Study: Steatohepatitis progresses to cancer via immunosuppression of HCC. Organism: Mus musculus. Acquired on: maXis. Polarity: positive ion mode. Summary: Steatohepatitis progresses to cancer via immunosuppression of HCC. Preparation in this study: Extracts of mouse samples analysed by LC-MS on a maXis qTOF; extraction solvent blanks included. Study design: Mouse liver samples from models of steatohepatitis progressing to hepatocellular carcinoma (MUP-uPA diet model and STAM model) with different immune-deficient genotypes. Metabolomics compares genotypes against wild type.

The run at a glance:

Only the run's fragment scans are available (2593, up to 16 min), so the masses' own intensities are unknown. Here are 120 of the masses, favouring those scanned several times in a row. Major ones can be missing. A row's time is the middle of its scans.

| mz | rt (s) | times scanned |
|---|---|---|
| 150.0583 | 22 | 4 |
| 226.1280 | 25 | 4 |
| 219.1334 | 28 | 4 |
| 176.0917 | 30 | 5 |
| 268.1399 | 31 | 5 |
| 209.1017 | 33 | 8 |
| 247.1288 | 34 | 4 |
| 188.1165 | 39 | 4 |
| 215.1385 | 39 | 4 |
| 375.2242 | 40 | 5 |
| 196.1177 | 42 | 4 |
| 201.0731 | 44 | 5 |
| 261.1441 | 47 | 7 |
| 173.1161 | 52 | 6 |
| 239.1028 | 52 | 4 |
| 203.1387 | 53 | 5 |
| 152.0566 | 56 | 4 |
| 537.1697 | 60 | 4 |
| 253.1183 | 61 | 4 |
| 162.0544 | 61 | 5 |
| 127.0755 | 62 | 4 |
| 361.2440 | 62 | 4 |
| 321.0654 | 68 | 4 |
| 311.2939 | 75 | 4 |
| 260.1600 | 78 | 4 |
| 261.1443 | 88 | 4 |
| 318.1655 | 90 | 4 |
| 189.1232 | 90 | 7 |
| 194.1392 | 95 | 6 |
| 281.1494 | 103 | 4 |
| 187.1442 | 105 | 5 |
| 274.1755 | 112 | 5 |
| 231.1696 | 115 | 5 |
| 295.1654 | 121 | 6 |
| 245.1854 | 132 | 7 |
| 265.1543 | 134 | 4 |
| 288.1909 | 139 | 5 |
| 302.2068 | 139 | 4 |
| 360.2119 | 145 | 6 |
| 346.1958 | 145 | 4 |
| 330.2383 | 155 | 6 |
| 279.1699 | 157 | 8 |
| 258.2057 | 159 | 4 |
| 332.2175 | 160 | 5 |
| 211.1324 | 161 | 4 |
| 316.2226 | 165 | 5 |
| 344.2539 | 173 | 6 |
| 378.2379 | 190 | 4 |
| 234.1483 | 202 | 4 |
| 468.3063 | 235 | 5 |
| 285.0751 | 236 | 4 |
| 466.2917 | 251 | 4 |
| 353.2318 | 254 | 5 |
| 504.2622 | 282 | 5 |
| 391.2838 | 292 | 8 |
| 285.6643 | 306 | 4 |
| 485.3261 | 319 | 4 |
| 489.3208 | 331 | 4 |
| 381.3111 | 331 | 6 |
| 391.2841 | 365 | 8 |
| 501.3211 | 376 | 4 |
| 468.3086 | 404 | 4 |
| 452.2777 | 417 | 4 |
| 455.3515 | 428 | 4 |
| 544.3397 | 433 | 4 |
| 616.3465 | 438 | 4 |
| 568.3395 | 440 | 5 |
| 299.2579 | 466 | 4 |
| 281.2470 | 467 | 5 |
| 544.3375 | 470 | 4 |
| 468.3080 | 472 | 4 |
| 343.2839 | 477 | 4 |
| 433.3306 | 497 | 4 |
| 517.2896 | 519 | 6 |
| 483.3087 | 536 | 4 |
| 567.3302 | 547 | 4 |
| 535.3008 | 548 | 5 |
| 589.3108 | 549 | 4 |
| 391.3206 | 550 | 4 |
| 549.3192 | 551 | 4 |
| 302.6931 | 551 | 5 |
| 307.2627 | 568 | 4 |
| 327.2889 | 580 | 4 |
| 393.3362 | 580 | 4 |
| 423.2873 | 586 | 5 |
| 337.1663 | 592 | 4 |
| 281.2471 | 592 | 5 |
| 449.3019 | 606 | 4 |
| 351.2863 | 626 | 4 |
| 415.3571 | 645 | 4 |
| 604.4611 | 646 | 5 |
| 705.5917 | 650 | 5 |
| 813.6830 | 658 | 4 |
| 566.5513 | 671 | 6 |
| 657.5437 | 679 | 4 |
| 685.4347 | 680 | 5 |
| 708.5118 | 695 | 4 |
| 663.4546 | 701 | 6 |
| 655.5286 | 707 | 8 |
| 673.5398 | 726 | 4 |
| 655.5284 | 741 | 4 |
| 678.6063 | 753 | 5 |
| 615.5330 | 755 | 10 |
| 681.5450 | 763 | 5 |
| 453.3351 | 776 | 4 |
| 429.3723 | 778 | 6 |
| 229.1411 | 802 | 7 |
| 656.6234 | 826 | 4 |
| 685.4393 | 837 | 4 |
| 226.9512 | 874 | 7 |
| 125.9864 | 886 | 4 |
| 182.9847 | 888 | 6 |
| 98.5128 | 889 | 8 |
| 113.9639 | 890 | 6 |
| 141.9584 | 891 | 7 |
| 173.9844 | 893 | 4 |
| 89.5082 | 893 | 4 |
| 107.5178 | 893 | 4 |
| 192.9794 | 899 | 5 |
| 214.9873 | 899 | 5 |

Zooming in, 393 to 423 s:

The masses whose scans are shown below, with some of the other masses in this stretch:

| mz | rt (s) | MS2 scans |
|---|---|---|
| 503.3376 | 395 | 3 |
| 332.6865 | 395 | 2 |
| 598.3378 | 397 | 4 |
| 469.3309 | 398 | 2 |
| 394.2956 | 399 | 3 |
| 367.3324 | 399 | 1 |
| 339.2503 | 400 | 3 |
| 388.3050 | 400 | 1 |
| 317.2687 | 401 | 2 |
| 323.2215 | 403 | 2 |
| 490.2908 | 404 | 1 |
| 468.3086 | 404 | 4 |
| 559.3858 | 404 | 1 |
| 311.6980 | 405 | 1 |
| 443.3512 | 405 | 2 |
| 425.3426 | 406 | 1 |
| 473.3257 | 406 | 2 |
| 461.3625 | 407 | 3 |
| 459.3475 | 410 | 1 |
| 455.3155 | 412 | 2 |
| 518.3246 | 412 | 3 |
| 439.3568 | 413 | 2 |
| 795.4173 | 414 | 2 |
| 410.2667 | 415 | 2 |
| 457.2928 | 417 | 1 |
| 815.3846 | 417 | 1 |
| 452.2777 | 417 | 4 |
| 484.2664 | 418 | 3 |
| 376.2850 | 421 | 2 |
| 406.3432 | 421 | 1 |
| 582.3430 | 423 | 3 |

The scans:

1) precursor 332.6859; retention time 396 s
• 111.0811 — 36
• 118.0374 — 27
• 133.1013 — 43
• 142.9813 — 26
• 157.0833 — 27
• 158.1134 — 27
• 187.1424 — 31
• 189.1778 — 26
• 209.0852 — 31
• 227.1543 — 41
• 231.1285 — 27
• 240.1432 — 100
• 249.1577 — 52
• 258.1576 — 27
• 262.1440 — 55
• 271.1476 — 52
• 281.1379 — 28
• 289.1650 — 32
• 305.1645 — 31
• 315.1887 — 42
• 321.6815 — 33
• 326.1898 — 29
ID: Small ions: 111.0811 C7H11O+.

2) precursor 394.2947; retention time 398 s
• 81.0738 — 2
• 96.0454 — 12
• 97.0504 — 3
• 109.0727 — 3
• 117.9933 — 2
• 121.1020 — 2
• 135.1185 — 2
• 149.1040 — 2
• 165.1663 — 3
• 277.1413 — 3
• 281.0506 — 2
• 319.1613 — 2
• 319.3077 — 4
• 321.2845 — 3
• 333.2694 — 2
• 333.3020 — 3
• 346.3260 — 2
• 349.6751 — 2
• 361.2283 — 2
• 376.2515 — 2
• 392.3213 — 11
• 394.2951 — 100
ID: Best ion formula, uncertain: C23H40NO4+. This scan alone may not settle the call.

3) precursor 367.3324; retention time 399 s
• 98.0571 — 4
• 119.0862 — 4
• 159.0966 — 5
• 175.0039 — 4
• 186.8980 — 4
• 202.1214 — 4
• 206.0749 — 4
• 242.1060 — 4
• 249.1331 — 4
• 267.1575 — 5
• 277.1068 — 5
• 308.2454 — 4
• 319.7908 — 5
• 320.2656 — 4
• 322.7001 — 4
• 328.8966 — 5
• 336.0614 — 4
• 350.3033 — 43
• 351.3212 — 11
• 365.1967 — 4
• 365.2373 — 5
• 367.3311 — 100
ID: Best ion formula, uncertain: C22H43N2O2+.

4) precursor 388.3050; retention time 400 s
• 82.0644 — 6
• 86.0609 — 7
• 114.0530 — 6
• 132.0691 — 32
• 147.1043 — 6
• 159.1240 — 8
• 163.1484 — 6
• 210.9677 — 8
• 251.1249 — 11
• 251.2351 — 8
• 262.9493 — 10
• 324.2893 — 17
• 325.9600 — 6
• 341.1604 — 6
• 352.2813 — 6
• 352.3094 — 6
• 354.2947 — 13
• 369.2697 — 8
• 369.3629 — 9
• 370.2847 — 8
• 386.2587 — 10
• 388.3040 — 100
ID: Mass differences fit CH2O2 + H2O to 324.2893. Small ions: 163.1484 C12H19+, 159.1240 C6H15N4O+, 82.0644 C5H8N+.

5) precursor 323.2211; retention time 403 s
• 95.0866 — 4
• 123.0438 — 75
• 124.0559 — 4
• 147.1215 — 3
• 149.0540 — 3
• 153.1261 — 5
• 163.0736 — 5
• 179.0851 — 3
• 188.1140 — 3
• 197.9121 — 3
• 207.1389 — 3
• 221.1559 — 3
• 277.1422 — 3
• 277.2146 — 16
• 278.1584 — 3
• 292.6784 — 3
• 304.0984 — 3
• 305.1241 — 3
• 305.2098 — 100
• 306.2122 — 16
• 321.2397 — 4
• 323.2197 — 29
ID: Best ion formula, uncertain: C19H31O4+. This scan alone may not settle the call.
Peak assignments: 323.2197 precursor; 305.2098 C19H29O3+; 123.0438 C7H7O2+

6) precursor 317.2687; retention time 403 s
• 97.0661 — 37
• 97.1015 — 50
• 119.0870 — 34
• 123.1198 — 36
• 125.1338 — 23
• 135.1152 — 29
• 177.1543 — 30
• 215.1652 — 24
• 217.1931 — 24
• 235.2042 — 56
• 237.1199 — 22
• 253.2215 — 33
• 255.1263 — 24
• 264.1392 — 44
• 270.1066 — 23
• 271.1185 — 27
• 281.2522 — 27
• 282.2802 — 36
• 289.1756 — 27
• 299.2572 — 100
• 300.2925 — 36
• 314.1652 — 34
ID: Composition C18H37O4+; not identified further. Much of the strong signal is not assigned to this ion.

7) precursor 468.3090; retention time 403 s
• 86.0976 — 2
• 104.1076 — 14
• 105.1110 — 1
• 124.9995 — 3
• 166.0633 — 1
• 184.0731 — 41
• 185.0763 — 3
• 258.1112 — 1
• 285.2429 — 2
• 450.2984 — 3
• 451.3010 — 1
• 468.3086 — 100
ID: LPC 14:0, C22H46NO7P, [M+H]+; lysophosphatidylcholine by its class-specific fragments. The spectrum gives chain length, not branching or attachment site.
Peak assignments: 468.3086 precursor; 450.2984 C22H45NO6P+; 285.2429 C17H33O3+; 184.0731 C5H15NO4P+; 124.9995 C2H6O4P+; 104.1076 C5H14NO+

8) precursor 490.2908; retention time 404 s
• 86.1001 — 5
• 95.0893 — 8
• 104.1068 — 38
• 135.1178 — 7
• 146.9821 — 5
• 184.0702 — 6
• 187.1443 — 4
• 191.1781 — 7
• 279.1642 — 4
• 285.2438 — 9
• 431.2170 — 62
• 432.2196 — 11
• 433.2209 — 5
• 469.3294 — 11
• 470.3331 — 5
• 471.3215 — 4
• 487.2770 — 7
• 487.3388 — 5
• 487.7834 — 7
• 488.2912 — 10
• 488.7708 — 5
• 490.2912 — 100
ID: Elutes with scan 7, and together they fit one molecule, C22H46NO7P, as [M+H]+ there and [M+Na]+ here. A weak lead: LPC 14:0, C22H46NO7P, [M+Na]+.
Peak assignments: 490.2912 precursor; 431.2170 C19H37NaO7P+; 146.9821 C2H5NaO4P+; 104.1068 C5H14NO+

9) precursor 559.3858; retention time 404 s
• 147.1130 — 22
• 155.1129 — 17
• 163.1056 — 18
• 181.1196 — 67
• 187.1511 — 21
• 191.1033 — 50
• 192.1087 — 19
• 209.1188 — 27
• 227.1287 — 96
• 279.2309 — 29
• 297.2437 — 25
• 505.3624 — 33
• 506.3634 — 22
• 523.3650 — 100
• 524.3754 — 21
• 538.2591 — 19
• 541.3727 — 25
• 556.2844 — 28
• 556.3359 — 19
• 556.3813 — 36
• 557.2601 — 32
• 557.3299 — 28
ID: Mass differences fit 2 H2O to 523.3650. Small ions: 147.1130 C6H15N2O2+.

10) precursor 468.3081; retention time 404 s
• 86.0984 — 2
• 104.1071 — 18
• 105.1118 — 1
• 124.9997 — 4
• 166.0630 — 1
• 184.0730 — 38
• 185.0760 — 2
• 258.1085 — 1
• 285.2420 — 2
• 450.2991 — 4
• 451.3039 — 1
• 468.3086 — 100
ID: Level 3: LPC 14:0 | C22H46NO7P | [M+H]+.
Peak assignments: 468.3086 precursor; 450.2991 C22H45NO6P+; 285.2420 C17H33O3+; 184.0730 C5H15NO4P+; 124.9997 C2H6O4P+; 104.1071 C5H14NO+

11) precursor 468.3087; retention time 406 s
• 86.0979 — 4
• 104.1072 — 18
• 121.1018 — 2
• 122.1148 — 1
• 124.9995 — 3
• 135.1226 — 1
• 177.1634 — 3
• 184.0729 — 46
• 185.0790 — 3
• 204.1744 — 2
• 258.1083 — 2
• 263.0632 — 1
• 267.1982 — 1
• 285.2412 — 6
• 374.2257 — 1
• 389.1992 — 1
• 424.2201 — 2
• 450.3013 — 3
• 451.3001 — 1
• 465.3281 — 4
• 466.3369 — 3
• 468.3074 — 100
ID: lysophosphatidylcholine; LPC 14:0; C22H46NO7P; [M+H]+.
Peak assignments: 468.3074 precursor; 285.2412 C17H33O3+; 204.1744 C14H22N+; 184.0729 C5H15NO4P+; 177.1634 C13H21+; 124.9995 C2H6O4P+; 104.1072 C5H14NO+

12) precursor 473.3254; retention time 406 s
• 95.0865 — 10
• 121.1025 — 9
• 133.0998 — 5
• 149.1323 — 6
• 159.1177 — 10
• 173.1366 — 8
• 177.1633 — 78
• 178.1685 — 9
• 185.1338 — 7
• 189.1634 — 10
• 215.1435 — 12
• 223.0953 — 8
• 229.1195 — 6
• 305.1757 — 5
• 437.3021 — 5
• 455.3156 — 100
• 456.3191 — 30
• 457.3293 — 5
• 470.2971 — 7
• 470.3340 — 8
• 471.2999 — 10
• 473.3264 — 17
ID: C29H45O5+; most likely C29H44O5 as [M+H]+. No structure assigned. This scan alone may not settle the call.
Peak assignments: 473.3264 precursor; 455.3156 C29H43O4+; 305.1757 C18H25O4+; 223.0953 C12H15O4+; 215.1435 C15H19O+; 189.1634 C14H21+; 177.1633 C13H21+; 149.1323 C11H17+

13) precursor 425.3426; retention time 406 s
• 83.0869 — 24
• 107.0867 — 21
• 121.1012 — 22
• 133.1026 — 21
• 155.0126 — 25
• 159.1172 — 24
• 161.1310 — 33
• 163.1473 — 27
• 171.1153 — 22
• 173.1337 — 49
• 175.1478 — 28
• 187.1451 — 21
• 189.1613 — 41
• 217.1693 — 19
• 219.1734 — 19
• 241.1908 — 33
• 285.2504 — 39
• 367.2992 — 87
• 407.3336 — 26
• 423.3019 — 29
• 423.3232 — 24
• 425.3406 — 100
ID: Best ion formula, uncertain: C29H45O2+.

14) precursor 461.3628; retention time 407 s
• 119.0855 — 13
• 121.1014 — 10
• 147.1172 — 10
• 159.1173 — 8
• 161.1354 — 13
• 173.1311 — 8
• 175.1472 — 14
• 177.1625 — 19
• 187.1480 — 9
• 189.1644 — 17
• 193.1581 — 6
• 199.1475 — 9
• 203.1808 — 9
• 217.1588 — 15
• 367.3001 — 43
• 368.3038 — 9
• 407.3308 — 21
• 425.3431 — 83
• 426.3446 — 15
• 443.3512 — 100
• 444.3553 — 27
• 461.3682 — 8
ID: C29H49O4+; most likely C29H48O4 as [M+H]+. No structure assigned.
Peak assignments: 443.3512 C29H47O3+; 425.3431 C29H45O2+; 407.3308 C29H43O+; 367.3001 C26H39O+; 217.1588 C15H21O+; 199.1475 C15H19+; 193.1581 C13H21O+; 189.1644 C14H21+; 187.1480 C14H19+; 175.1472 C13H19+; 159.1173 C12H15+; 147.1172 C11H15+; 121.1014 C9H13+; 119.0855 C9H11+

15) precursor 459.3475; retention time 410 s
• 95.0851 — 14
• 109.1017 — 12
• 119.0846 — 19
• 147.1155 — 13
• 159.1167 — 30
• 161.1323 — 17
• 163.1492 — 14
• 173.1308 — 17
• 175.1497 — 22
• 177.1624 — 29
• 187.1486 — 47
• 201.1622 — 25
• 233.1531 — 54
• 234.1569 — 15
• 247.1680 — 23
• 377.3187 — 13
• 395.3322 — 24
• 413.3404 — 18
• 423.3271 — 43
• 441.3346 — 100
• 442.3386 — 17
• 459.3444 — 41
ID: Composition C29H47O4+; not identified further.
Peak assignments: 459.3444 precursor; 441.3346 C29H45O3+; 423.3271 C29H43O2+; 413.3404 C28H45O2+; 395.3322 C28H43O+; 377.3187 C28H41+; 247.1680 C16H23O2+; 233.1531 C15H21O2+; 187.1486 C14H19+; 161.1323 C12H17+; 159.1167 C12H15+; 119.0846 C9H11+; 109.1017 C8H13+; 95.0851 C7H11+

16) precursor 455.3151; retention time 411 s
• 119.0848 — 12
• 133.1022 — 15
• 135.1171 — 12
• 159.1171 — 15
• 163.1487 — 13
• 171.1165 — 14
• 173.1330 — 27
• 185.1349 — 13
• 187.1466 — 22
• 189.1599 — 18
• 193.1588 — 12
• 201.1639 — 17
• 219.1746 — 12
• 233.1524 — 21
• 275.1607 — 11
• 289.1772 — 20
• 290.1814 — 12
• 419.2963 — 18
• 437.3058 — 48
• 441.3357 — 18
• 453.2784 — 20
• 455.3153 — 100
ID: Composition C29H43O4+; not identified further. May be an in-source fragment.

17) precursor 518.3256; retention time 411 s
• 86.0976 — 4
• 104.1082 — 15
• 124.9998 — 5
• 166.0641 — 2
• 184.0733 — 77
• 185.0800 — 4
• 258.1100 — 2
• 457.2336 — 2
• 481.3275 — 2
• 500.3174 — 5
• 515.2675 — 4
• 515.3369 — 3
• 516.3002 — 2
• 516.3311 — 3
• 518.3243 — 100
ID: Fragments are those of a lysophosphatidylcholine. Mass fits LPC 18:3, C26H48NO7P, as [M+H]+.
Peak assignments: 518.3243 precursor; 185.0800 C9H13O4+; 184.0733 C5H15NO4P+; 124.9998 C2H6O4P+

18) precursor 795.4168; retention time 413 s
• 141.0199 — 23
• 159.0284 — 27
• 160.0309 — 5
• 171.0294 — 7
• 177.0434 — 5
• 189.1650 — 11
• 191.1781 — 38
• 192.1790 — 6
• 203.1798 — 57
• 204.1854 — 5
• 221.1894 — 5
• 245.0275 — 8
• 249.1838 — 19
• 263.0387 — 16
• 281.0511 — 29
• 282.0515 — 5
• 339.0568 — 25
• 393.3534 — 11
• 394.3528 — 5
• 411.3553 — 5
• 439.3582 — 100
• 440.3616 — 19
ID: [M+H]+ of C41H62O15; a weak lead is Betavulgaroside IV, CC1(C)CCC2(C(=O)O)CCC3(C)C(=CCC4C5(C)CCC(OC6OC(C(=O)O)C(O)C(OC(OCC(=O)O)C(O)C(=O)O)C6O)C(C)(C)C5CCC43C)C2C1 or something close to it.
Peak assignments: 439.3582 C30H47O2+; 339.0568 C11H15O12+; 281.0511 C9H13O10+; 263.0387 C9H11O9+; 249.1838 C16H25O2+; 221.1894 C15H25O+; 203.1798 C15H23+; 171.0294 C7H7O5+; 159.0284 C6H7O5+

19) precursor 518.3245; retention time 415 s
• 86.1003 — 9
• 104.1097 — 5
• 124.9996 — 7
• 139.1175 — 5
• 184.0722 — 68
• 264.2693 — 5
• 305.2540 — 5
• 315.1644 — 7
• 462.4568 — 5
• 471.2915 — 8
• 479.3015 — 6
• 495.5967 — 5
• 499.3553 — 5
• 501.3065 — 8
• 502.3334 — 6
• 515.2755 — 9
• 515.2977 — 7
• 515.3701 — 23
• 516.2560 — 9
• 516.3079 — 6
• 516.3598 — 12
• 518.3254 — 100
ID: A weak lead: LPC 18:3, C26H48NO7P, [M+H]+.

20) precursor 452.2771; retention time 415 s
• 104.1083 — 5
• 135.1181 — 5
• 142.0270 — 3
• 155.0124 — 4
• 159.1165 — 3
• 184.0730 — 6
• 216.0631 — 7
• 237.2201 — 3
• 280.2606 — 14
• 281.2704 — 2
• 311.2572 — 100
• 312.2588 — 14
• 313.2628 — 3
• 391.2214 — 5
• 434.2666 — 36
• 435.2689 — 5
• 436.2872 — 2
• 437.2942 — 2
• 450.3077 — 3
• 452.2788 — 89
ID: Composition C21H43NO7P+; not identified further.
Peak assignments: 452.2788 precursor; 434.2666 C21H41NO6P+; 311.2572 C19H35O3+; 216.0631 C5H15NO6P+; 184.0730 C5H15NO4P+

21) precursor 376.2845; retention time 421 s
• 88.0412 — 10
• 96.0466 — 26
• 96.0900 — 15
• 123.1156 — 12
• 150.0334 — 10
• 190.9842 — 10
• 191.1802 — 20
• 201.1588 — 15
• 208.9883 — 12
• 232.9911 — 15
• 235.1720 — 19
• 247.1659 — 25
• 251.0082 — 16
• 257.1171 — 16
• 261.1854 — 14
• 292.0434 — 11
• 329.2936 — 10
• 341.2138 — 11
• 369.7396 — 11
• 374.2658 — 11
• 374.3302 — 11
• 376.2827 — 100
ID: Best ion formula, uncertain: C23H38NO3+. Much of the strong signal is not assigned to this ion.

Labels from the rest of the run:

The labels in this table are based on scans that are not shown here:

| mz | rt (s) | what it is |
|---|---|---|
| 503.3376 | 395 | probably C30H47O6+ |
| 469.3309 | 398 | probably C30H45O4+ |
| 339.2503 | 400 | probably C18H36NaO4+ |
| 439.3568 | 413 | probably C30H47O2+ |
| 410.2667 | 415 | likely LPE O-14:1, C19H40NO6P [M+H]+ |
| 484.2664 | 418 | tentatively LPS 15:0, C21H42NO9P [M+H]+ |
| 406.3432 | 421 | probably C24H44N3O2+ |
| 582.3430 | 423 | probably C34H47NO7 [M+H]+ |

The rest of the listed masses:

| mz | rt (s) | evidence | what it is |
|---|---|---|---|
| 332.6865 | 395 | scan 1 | no label |
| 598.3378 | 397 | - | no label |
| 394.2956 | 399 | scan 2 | tentatively C23H40NO4+ |
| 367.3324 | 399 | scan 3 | tentatively C22H43N2O2+ |
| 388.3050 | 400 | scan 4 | no label |
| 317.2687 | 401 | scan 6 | probably C18H37O4+ (the spectrum may be mixed) |
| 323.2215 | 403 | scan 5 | tentatively C19H31O4+ |
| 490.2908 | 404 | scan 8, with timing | probably [M+Na]+ of the molecule that gives 468.3086 (LPC 14:0) |
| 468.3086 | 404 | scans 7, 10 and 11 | LPC 14:0, C22H46NO7P [M+H]+ |
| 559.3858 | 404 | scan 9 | no label |
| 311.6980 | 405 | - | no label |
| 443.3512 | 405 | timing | probably [M+H-H2O]+ of the molecule that gives 461.3625 (C29H48O4) |
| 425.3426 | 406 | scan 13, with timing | probably [M+H-2H2O]+ of the molecule that gives 461.3625 (C29H48O4) |
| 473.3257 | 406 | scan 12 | probably C29H44O5 [M+H]+ |
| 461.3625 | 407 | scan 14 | probably C29H48O4 [M+H]+ |
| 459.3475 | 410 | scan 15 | C29H47O4+ |
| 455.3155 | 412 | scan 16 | probably C29H43O4+ |
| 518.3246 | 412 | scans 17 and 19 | LPC 18:3, C26H48NO7P [M+H]+ |
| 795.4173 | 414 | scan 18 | tentatively Betavulgaroside IV or an isomer, C41H62O15 [M+H]+ |
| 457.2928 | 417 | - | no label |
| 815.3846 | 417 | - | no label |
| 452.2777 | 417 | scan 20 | C21H43NO7P+ |
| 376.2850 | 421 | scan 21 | tentatively C23H38NO3+ (the spectrum may be mixed) |

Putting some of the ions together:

- At 404 s, 2 masses probably come from one molecule, LPC 14:0 (C22H46NO7P): 468.3086 [M+H]+ and 490.2908 [M+Na]+.
- At 407 s, 3 masses probably come from one molecule, C29H48O4: 461.3625 [M+H]+, 443.3512 [M+H-H2O]+ and 425.3426 [M+H-2H2O]+.